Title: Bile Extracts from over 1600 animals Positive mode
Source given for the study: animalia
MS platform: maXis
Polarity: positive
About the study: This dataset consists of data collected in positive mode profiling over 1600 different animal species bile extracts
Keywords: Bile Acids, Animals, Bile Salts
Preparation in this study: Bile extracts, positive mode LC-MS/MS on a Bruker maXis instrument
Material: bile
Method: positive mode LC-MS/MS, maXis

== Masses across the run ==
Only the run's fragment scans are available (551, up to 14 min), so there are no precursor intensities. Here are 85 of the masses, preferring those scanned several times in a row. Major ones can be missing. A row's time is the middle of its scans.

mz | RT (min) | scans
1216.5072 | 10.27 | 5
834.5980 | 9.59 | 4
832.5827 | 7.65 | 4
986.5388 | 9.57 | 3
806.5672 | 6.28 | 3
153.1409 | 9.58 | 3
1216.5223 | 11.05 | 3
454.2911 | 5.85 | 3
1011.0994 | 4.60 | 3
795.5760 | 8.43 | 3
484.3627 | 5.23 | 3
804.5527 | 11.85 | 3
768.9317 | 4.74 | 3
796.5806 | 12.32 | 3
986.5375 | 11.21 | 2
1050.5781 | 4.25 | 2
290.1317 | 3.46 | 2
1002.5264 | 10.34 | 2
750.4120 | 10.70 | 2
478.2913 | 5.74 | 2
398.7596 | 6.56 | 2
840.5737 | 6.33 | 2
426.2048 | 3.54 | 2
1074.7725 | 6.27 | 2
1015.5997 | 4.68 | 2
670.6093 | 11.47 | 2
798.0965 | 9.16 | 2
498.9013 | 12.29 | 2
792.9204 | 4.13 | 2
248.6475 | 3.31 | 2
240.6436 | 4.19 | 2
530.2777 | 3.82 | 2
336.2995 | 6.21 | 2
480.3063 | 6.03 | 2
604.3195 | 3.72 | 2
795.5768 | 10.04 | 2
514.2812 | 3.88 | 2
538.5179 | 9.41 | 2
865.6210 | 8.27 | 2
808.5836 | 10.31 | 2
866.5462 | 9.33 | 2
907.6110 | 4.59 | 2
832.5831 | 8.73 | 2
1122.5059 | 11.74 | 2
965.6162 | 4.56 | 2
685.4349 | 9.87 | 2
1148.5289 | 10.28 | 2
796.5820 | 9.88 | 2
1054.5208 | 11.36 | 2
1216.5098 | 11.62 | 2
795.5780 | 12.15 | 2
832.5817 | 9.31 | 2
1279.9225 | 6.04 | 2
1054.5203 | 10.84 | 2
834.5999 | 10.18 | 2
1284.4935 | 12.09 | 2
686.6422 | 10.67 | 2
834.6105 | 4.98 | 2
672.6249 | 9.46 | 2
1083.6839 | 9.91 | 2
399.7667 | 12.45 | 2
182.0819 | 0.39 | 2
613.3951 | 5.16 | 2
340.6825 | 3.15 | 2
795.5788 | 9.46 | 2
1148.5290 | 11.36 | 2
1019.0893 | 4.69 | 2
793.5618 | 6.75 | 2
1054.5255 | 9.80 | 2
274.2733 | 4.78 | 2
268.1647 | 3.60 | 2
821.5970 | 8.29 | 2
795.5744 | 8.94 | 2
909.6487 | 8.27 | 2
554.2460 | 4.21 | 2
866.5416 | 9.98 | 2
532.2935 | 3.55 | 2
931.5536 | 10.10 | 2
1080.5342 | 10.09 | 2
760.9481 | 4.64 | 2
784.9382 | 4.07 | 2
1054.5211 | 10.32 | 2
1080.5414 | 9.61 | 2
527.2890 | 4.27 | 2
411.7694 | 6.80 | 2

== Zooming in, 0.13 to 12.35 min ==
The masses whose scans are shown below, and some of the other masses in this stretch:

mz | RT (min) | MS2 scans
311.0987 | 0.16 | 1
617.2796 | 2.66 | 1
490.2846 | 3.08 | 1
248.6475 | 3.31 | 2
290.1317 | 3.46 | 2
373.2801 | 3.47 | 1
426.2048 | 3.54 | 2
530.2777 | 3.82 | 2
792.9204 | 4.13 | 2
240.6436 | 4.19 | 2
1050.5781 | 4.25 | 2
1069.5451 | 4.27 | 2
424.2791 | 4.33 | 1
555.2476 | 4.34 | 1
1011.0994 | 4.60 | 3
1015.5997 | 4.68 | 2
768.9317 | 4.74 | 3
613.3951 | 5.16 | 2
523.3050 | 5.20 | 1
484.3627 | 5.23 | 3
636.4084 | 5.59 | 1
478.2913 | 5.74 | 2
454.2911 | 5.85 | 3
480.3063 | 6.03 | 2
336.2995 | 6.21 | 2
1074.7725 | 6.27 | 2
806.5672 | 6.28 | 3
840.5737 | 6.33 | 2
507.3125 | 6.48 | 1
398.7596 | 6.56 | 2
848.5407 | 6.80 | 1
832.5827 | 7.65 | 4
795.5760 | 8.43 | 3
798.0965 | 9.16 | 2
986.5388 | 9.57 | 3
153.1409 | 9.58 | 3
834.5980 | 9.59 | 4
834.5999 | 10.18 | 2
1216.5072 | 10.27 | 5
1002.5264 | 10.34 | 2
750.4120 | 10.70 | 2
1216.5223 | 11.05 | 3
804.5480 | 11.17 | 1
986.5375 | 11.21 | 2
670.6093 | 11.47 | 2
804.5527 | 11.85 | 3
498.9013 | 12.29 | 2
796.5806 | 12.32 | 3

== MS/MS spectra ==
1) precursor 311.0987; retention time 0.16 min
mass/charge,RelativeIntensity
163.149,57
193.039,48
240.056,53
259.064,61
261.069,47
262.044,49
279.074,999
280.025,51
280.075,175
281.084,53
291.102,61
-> Mass differences fit CH4O to 279.074.

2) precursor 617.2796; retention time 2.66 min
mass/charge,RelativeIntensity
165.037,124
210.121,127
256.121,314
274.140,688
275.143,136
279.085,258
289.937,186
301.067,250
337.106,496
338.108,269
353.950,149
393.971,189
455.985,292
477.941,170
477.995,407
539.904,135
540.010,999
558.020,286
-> Ion formula probably C25H41N6O12+. A better scan would help confirm this.

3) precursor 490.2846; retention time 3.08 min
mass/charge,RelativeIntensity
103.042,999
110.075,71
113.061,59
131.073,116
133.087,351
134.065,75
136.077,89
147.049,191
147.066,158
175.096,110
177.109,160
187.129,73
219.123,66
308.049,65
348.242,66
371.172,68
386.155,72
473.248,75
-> Ion formula probably C20H44NO12+. A better scan would help confirm this. Confidence 0.81.
Annotated peaks:
  113.061 C6H9O2+
  133.087 C6H13O3+
  175.096 C8H15O4+
  219.123 C10H19O5+

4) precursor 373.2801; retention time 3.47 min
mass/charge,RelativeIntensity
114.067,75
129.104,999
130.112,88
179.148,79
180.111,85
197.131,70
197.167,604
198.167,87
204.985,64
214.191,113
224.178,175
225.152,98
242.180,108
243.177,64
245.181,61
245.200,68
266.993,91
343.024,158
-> Ion C18H37N4O4+, likely [M+H]+ of C18H36N4O4; structure open. Much of the strong signal is not assigned to this ion.

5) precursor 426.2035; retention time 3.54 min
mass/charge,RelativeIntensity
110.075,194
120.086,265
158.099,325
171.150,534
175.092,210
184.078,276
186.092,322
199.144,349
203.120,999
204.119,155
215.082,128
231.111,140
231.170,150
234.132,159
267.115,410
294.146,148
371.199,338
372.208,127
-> Ion C20H32N3O5S+, likely [M+H]+ of C20H31N3O5S; structure open. Confidence 0.90. Class: Polypeptides. A better scan would help confirm this.
Annotated peaks:
  158.099 C8H16NS+
  184.078 C9H14NOS+
  186.092 C12H12NO+
  199.144 C10H19N2O2+
  203.120 C9H19N2OS+
  215.082 C12H11N2O2+
  231.111 C13H15N2O2+
  231.170 C11H23N2O3+
  267.115 C13H19N2O2S+
  371.199 C18H31N2O4S+ (loss of C2HNO)
Chance of each structure for C20H31N3O5S [M+H]+:
  CC(C)CC(NC(=O)C(Cc1ccccc1)NC(=O)C(N)CCS(C)=O)C(=O)O (in silico) 0.08
  CCC(C)C(NC(=O)C(Cc1ccccc1)NC(=O)C(N)CCS(C)=O)C(=O)O (in silico) 0.06
  not listed 0.86

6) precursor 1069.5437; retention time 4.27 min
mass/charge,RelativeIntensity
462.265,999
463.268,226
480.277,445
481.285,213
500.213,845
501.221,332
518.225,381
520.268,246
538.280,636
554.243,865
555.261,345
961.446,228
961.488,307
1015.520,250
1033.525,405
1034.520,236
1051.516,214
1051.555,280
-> Ion formula probably C52H90KN2O14S2+. Another ion of the same compound would help confirm this. Confidence 0.90.
Annotated peaks:
  961.446 C44H78KN2O14S2+
  1033.525 C52H86KN2O12S2+ (loss of 2 H2O)

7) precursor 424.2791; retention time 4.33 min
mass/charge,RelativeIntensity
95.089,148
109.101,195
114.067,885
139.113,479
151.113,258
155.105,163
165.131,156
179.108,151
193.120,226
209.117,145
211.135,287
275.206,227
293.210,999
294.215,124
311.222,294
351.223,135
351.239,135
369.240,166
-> Ion formula probably C27H38NO3+. A better scan would help confirm this. Confidence 0.62.
Annotated peaks:
  109.101 C8H13+
  209.117 C12H17O3+
  293.210 C18H29O3+
  369.240 C24H33O3+ (loss of C3H5N)

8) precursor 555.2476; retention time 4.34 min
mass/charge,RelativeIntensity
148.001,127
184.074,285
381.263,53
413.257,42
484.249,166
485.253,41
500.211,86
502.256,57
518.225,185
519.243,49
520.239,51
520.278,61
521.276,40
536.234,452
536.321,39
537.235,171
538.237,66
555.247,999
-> Tentative formulas, best first: C21H39N4O13+, score 0.15.

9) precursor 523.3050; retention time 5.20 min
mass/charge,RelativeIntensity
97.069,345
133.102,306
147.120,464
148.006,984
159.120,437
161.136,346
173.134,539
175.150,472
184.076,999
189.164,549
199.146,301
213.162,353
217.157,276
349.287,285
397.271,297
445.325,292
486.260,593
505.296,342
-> Mass differences fit H2O to 505.296. Fragments with one fitting formula: 133.102 C10H13+.

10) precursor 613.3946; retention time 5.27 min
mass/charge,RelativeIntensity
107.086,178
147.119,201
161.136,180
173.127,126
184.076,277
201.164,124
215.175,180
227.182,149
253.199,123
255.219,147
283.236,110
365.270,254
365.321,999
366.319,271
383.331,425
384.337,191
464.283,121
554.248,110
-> Composition C33H57O10+; not identified further. A better scan would help confirm this. Much of the strong signal is not assigned to this ion.

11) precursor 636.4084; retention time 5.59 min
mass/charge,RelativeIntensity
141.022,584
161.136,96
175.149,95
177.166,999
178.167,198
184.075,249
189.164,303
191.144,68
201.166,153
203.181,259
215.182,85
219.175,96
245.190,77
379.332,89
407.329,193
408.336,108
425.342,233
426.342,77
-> Composition C35H58NO9+; not identified further. Confidence 0.98.
Annotated peaks:
  175.149 C13H19+
  184.075 C12H10NO+
  189.164 C14H21+
  191.144 C13H19O+
  203.181 C15H23+
  219.175 C15H23O+
  245.190 C17H25O+
  407.329 C29H43O+
  425.342 C29H45O2+

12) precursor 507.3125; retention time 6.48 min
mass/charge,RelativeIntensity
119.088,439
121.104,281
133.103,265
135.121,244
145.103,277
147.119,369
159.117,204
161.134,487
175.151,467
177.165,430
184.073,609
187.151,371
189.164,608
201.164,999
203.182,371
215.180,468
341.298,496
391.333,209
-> Fragments with one fitting formula: 159.117 C12H15+.

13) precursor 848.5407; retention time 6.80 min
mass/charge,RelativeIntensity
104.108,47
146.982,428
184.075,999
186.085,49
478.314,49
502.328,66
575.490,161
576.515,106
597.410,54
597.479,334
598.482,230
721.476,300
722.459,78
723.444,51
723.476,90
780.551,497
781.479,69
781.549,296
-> Ion formula probably C45H80NNaO10P+. Another ion of the same compound would help confirm this. Confidence 0.54.
Annotated peaks:
  146.982 C2H5NaO4P+
  184.075 C12H10NO+

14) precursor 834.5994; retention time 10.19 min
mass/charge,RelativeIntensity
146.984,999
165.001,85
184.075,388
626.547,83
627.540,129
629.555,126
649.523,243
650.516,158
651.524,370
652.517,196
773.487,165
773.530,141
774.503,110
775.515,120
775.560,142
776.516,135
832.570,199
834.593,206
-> Ion formula probably C48H85NO8P+. Confidence 0.60. Class: Glycerophospholipids.
Annotated peaks:
  146.984 C4H4O4P+
  184.075 C12H10NO+
  629.555 C41H73O4+
  649.523 C43H69O4+
  650.516 C42H68NO4+
  775.560 C46H80O7P+ (loss of C2H5NO)
  776.516 C44H75NO8P+ (loss of C4H10)
  834.593 precursor

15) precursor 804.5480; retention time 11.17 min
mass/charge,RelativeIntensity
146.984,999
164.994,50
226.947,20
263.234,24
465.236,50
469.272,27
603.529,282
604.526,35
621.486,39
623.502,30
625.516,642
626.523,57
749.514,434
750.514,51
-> Ion formula probably C46H79NO8P+. A better scan would help confirm this. Confidence 0.66.
Annotated peaks:
  146.984 C4H4O4P+
  164.994 C4H6O5P+
  626.523 C37H73NO4P+
  749.514 C43H74O8P+ (loss of C3H5N)

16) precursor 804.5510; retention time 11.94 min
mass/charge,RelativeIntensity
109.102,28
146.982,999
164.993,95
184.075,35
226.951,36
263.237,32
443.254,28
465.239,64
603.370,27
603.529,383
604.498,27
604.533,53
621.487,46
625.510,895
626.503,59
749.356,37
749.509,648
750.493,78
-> Ion formula probably C44H80NNaO8P+. Confidence 0.68. Class: Glycerophospholipids.
Annotated peaks:
  146.982 C2H5NaO4P+

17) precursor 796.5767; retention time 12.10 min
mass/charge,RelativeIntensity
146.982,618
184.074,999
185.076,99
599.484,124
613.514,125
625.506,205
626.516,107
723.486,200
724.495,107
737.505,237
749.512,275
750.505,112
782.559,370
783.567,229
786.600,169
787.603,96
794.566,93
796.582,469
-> Ion C45H83NO8P+, likely [M+H]+ of C45H82NO8P; structure open.

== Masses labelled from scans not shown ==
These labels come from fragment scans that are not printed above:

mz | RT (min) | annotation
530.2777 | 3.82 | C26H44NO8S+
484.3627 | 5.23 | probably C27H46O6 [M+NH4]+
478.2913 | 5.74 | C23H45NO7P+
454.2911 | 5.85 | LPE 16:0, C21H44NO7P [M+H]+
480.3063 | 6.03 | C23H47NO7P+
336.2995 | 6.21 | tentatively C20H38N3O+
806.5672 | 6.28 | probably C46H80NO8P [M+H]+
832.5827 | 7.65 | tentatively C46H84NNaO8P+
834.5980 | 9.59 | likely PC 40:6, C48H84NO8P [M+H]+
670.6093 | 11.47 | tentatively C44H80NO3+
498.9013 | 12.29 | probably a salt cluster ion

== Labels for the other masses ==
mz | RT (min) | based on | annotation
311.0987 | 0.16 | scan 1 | unknown
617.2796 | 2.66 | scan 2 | tentatively C25H41N6O12+
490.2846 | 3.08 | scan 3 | tentatively C20H44NO12+
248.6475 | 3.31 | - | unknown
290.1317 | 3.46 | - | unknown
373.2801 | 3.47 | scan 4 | probably C18H36N4O4 [M+H]+ (the spectrum may be mixed)
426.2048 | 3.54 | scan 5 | probably C20H31N3O5S [M+H]+
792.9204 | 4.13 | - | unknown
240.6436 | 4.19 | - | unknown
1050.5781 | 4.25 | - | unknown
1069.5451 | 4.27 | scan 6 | tentatively C52H90KN2O14S2+
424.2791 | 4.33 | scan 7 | tentatively C27H38NO3+
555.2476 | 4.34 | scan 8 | unknown
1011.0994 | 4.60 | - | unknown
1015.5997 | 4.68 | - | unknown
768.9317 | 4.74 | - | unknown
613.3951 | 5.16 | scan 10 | probably C33H57O10+ (the spectrum may be mixed)
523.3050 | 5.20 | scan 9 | unknown
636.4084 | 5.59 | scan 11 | C35H58NO9+
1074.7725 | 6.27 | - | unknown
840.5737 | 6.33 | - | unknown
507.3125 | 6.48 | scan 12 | unknown
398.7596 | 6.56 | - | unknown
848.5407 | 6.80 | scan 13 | tentatively C45H80NNaO10P+
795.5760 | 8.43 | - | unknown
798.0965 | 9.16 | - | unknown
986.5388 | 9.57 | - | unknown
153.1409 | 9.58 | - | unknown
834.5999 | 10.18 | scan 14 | tentatively C48H85NO8P+
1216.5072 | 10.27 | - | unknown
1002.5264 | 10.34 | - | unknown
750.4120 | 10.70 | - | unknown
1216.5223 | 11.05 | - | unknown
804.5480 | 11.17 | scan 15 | tentatively C46H79NO8P+
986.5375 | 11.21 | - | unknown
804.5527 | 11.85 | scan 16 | tentatively C44H80NNaO8P+
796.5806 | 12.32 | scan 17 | probably C45H82NO8P [M+H]+